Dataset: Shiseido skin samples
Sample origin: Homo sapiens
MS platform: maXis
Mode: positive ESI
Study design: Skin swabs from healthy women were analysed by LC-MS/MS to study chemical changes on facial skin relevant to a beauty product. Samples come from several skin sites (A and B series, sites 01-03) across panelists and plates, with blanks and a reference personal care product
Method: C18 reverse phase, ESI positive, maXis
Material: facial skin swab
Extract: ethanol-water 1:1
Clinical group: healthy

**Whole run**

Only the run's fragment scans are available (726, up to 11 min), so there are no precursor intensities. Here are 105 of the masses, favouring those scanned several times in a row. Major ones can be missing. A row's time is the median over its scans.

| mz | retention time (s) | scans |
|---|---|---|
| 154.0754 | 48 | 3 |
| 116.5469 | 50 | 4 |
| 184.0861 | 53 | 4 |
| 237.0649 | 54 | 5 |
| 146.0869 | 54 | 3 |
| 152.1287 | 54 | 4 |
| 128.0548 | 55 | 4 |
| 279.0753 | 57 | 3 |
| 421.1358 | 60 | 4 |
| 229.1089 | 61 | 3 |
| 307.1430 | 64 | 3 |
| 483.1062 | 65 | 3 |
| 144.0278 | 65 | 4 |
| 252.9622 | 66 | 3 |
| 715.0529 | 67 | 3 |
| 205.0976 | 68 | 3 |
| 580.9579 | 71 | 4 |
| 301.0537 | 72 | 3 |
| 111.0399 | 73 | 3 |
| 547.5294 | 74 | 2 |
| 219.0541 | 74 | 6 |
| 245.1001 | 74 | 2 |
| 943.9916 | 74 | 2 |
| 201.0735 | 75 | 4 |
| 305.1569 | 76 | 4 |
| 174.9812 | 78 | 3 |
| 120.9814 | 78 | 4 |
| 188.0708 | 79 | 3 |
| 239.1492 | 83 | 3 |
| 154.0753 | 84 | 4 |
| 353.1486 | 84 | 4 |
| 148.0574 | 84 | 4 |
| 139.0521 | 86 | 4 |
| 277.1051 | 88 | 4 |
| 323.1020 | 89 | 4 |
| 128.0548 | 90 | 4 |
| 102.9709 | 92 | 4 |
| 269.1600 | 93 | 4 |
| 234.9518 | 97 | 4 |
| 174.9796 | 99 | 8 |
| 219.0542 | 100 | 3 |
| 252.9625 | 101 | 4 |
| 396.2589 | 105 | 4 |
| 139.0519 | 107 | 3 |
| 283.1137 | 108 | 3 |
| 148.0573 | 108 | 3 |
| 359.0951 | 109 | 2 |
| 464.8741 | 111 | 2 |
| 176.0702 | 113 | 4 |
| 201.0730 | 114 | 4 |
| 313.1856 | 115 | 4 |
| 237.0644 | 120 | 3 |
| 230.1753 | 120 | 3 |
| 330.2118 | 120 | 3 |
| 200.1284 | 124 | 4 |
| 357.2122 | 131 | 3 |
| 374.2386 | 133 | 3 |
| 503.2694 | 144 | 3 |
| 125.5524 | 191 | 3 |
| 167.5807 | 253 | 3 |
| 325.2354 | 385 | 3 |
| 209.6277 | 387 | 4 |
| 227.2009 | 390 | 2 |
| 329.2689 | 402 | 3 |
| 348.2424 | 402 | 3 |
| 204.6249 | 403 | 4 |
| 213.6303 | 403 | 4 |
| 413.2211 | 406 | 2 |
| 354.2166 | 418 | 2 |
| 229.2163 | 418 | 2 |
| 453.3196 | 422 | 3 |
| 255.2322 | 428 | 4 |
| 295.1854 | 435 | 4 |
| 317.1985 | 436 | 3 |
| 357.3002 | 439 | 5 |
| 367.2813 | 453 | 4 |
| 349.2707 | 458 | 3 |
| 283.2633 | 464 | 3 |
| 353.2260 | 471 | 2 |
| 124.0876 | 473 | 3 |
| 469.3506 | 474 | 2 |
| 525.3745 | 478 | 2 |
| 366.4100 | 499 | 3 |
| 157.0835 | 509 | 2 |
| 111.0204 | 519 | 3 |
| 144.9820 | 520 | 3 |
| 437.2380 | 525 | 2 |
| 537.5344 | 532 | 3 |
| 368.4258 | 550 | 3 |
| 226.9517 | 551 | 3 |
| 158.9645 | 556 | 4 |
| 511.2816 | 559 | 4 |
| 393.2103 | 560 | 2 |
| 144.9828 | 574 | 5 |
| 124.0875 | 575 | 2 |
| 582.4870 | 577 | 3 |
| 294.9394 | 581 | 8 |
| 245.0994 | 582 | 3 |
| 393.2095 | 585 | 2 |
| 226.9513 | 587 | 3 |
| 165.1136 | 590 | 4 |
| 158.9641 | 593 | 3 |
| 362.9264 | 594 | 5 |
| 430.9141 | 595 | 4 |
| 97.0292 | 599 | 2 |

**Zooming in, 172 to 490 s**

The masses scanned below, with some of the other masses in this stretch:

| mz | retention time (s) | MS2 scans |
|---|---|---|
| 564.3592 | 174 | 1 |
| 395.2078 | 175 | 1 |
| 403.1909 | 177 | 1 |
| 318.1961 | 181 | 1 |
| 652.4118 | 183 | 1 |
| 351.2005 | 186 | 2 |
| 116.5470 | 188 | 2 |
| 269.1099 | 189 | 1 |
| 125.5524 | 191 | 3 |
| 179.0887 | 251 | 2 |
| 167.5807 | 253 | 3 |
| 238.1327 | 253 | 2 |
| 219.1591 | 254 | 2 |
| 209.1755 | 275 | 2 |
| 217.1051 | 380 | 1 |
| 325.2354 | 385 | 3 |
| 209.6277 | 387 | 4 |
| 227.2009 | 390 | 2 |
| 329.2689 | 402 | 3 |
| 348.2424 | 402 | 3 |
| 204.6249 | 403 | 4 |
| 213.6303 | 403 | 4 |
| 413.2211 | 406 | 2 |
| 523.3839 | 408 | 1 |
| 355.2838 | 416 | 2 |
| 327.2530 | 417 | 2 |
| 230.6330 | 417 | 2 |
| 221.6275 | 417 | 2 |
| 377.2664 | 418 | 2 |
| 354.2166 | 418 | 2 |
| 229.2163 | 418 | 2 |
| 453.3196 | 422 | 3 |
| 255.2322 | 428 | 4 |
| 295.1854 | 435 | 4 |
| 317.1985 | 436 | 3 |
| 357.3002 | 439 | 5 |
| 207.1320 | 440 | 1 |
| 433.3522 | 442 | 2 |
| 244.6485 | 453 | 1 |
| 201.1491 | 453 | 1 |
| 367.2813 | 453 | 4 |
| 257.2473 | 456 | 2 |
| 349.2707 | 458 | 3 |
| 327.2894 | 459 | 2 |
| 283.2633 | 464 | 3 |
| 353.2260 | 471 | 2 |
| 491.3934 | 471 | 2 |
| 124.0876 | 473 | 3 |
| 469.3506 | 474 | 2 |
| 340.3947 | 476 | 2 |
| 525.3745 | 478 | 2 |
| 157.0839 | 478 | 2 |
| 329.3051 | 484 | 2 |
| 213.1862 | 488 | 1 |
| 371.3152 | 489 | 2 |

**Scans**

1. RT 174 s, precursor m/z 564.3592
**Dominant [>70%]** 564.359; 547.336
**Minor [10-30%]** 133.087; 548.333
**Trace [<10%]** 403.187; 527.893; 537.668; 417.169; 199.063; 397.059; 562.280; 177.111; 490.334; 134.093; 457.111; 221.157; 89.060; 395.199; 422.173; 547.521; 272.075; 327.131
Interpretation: dodecaethylene glycol, OCCOCCOCCOCCOCCOCCOCCOCCOCCOCCOCCOCCO; C24H50O13, [M+NH4]+. No standard was run. (p = 0.91). Class: Organooxygen compounds. A better scan would help confirm this.
Annotated peaks: m/z 89.060 C4H9O2+ (piece *CCOCCO) | m/z 133.087 C6H13O3+ (piece *CCOCCOCCO) | m/z 177.111 C8H17O4+ (piece *CCOCCOCCOCCO) | m/z 272.075 C11H14NO7+ | m/z 547.336 C24H51O13+ loss of NH3 | m/z 548.333 C23H50NO13+ loss of CH4 | m/z 564.359 C24H54NO13+ precursor
Possible structures for C24H50O13 [M+NH4]+ (probability): dodecaethylene glycol, OCCOCCOCCOCCOCCOCCOCCOCCOCCOCCOCCOCCO, p=0.91 | not listed, p=0.09

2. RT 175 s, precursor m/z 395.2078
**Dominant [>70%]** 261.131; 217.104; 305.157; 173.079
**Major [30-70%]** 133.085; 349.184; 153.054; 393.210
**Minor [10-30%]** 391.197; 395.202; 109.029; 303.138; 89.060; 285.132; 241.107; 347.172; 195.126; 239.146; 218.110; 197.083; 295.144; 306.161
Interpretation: By mass alone: 89.060 C4H9O2+. Formula: undetermined. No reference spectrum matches.

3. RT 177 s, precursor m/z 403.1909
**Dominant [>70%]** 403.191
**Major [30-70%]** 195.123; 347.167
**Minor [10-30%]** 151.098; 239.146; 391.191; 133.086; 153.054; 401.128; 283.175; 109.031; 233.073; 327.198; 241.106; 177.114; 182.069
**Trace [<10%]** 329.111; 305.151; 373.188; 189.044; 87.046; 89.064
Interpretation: Ranked ion formulas (unconfirmed): C18H31N2O6S+ 0.11. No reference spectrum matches.

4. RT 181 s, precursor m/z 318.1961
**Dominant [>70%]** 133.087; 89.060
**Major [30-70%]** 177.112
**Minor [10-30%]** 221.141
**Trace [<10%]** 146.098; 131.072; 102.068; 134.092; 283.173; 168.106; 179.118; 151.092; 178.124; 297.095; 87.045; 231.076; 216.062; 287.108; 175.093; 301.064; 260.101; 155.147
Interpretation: By mass alone: 89.060 C4H9O2+, 87.045 C4H7O2+. Formula: undetermined. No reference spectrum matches.

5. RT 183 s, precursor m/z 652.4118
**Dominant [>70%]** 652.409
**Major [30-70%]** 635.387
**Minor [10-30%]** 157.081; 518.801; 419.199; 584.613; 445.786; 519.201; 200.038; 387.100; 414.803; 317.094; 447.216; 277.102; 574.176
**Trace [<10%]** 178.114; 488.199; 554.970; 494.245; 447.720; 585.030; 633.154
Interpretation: Tentative composition C28H62NO15+. A better scan would help confirm this.

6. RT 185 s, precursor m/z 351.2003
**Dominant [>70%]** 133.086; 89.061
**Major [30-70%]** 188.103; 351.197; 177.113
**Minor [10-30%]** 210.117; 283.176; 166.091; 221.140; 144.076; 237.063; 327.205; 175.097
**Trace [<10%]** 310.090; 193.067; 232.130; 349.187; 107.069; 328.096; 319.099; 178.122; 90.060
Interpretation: By mass alone: 107.069 C4H11O3+, 89.061 C4H9O2+. Ranked ion formulas (unconfirmed): C16H31O8+ 0.41. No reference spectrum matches.

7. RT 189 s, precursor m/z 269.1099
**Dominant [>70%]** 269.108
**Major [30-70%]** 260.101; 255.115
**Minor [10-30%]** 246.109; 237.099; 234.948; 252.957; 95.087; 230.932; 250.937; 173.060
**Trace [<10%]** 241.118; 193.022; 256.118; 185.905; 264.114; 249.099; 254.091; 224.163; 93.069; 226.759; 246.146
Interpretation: By mass alone: 95.087 C7H11+. Formula: undetermined. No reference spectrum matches.

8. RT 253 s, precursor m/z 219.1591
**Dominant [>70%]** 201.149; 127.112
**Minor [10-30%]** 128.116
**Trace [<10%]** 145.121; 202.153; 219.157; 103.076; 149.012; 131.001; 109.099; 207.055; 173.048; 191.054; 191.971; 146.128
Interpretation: Mass differences fit H2O to 201.149. Ranked ion formulas (unconfirmed): C11H23O4+ 0.93. If right, neutral C11H22O4, [M+H]+. Assuming C11H23O4+: assigned ions: 201.149 C11H21O3+, 145.121 C8H17O2+, 127.112 C8H15O+, 103.076 C5H11O2+. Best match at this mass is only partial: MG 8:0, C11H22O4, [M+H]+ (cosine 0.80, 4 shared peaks).

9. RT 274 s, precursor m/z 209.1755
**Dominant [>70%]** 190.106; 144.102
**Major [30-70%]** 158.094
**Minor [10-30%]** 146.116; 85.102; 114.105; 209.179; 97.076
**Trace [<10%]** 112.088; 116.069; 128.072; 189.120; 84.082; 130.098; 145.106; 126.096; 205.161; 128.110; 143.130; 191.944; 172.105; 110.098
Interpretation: By mass alone: 110.098 C7H12N+, 84.082 C5H10N+. Formula: undetermined. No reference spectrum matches.

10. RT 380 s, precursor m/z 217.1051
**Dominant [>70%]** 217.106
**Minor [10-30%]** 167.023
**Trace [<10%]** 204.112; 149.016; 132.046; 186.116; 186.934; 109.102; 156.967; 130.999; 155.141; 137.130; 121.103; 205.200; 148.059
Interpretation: Formula: undetermined. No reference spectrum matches.

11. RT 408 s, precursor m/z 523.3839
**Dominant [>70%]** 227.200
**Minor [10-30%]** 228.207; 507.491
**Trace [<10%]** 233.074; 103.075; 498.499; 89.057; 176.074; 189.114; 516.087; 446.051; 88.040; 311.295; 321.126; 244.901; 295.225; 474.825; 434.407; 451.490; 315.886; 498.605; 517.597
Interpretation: Tentative composition C27H55O9+. (p = 0.57).
Annotated peaks: m/z 103.075 C5H11O2+ | m/z 189.114 C9H17O4+ | m/z 227.200 C14H27O2+ | m/z 311.295 C20H39O2+

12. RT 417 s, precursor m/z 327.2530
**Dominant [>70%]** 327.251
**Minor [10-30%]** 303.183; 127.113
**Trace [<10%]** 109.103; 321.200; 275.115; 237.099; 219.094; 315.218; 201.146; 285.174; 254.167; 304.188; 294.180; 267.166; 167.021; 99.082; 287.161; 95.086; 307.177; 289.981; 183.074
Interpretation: By mass alone: 109.103 C8H13+, 95.086 C7H11+. Formula: undetermined. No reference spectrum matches.

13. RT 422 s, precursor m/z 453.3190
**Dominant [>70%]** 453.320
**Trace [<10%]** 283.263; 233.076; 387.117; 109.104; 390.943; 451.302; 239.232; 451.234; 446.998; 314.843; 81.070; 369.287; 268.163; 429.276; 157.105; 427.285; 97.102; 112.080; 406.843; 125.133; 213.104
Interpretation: By mass alone: 125.133 C9H17+, 97.102 C7H13+. Formula: undetermined. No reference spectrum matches.

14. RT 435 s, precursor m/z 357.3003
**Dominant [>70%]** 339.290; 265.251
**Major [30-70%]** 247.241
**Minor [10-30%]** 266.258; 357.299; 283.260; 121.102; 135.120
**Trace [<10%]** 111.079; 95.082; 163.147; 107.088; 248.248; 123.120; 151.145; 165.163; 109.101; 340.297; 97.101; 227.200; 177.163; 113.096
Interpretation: [M+H]+ of C21H40O4. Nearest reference: MG 18:1; the fit is partial.
Annotated peaks: m/z 97.101 C7H13+ | m/z 109.101 C8H13+ | m/z 111.079 C7H11O+ | m/z 121.102 C9H13+ | m/z 163.147 C12H19+ | m/z 165.163 C12H21+ | m/z 177.163 C13H21+ | m/z 227.200 C14H27O2+ | m/z 247.241 C18H31+ | m/z 265.251 C18H33O+ loss of C3H8O3 | m/z 283.260 C18H35O2+ loss of C3H6O2 | m/z 339.290 C21H39O3+ loss of H2O | m/z 357.299 C21H41O4+ precursor

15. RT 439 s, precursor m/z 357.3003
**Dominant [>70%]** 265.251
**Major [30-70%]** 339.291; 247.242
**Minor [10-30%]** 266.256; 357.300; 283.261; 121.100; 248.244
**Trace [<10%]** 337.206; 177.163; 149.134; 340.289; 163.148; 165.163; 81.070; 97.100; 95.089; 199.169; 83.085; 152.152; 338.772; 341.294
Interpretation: Level 3: C21H40O4 | [M+H]+ | MG 18:1 or isomer. The chain is known only by its carbons and double bonds.
Annotated peaks: m/z 81.070 C6H9+ | m/z 83.085 C6H11+ | m/z 97.100 C7H13+ | m/z 121.100 C9H13+ | m/z 149.134 C11H17+ | m/z 163.148 C12H19+ | m/z 165.163 C12H21+ | m/z 177.163 C13H21+ | m/z 247.242 C18H31+ | m/z 265.251 C18H33O+ loss of C3H8O3 | m/z 283.261 C18H35O2+ loss of C3H6O2 | m/z 339.291 C21H39O3+ loss of H2O | m/z 357.300 C21H41O4+ precursor

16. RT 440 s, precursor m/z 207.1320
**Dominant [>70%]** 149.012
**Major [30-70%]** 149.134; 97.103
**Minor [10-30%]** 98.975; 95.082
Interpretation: Formula: undetermined. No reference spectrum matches.

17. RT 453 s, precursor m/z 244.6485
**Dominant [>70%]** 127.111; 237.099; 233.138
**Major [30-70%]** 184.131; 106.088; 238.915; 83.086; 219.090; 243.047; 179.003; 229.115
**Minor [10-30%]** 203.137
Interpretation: Formula: undetermined. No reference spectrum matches.

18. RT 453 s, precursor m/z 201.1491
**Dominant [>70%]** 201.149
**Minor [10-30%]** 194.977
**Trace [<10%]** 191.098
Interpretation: Tentative composition C11H21O3+. A better scan would help confirm this.

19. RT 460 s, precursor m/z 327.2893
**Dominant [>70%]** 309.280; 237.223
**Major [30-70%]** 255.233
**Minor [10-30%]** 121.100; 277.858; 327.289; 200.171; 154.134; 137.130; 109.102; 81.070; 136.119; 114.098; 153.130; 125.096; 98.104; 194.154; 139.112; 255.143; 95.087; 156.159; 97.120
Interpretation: Composition C20H39O3+; not identified further. (p = 0.91).
Annotated peaks: m/z 81.070 C6H9+ | m/z 95.087 C7H11+ | m/z 109.102 C8H13+ | m/z 121.100 C9H13+ | m/z 125.096 C8H13O+ | m/z 139.112 C9H15O+ | m/z 237.223 C16H29O+ loss of C4H10O2 | m/z 255.233 C16H31O2+ loss of C4H8O | m/z 309.280 C20H37O2+ loss of H2O | m/z 327.289 C20H39O3+ precursor
Possible structures for C20H38O3 [M+H]+ (probability): 1-hydroxybutan-2-yl (Z)-hexadec-9-enoate, CCCCCCC=CCCCCCCCC(=O)OC(CC)CO, p=0.19 | 2-hydroxybutyl (Z)-hexadec-9-enoate, CCCCCCC=CCCCCCCCC(=O)OCC(O)CC, p=0.14 | (3-hydroxy-2-methylpropyl) (Z)-hexadec-9-enoate, CCCCCCC=CCCCCCCCC(=O)OCC(C)CO, p=0.05 | not listed, p=0.62

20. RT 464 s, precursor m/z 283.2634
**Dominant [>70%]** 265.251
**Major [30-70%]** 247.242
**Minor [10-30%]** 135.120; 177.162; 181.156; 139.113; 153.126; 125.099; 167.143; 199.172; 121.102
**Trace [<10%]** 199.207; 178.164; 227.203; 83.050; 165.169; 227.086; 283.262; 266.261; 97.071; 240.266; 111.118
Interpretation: Composition C18H35O2+; not identified further. (p = 0.99).
Annotated peaks: m/z 83.050 C5H7O+ | m/z 111.118 C8H15+ | m/z 121.102 C9H13+ | m/z 139.113 C9H15O+ | m/z 153.126 C10H17O+ | m/z 167.143 C11H19O+ | m/z 199.207 C13H27O+ loss of C5H8O | m/z 227.203 C14H27O2+ loss of C4H8 | m/z 247.242 C18H31+ loss of 2 H2O | m/z 265.251 C18H33O+ loss of H2O | m/z 283.262 C18H35O2+ precursor

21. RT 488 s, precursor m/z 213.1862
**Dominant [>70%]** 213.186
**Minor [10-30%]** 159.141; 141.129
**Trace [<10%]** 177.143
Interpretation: Composition C13H25O2+; not identified further. A better scan would help confirm this.

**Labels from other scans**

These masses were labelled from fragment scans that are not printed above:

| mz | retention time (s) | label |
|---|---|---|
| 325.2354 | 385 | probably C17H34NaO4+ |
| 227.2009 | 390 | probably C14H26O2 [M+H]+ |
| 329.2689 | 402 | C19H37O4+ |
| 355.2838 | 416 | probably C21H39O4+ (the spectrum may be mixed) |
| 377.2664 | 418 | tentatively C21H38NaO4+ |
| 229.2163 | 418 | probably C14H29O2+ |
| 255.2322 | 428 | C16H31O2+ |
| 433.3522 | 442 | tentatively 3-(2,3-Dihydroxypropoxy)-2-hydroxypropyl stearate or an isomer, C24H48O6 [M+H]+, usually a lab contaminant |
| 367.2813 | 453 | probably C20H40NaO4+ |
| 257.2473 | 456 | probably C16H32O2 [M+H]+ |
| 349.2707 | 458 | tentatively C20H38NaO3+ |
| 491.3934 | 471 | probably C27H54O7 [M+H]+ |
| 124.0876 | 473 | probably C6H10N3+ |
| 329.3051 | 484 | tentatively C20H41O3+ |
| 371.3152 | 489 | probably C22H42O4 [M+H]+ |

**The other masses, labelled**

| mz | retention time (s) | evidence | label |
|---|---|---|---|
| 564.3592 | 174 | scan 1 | likely dodecaethylene glycol, C24H50O13 [M+NH4]+, usually a lab contaminant |
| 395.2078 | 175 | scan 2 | unknown |
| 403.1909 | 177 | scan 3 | unknown |
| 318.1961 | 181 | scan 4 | unknown |
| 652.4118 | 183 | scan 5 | tentatively C28H62NO15+ |
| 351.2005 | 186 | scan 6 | unknown |
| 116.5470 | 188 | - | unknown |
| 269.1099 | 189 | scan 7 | unknown |
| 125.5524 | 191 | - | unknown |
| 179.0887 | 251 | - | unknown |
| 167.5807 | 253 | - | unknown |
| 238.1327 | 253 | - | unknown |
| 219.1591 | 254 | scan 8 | unknown |
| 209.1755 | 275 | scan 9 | unknown |
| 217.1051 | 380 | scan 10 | unknown |
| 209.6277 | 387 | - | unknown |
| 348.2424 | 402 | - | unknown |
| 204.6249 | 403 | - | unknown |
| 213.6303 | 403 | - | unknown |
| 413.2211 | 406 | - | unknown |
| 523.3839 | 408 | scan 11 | tentatively C27H55O9+ |
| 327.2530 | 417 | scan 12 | unknown |
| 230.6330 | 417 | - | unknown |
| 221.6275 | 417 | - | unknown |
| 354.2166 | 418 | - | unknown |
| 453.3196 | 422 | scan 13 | unknown |
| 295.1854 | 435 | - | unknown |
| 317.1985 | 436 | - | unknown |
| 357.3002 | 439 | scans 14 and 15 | tentatively MG 18:1 or an isomer, C21H40O4 [M+H]+ |
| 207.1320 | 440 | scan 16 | unknown |
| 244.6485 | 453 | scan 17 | unknown |
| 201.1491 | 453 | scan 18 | tentatively C11H21O3+ |
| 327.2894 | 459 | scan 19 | C20H39O3+ |
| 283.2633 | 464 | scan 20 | C18H35O2+ |
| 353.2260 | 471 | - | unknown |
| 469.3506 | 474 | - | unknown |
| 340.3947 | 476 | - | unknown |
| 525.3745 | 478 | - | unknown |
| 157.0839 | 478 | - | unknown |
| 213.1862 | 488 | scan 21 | probably C13H25O2+ |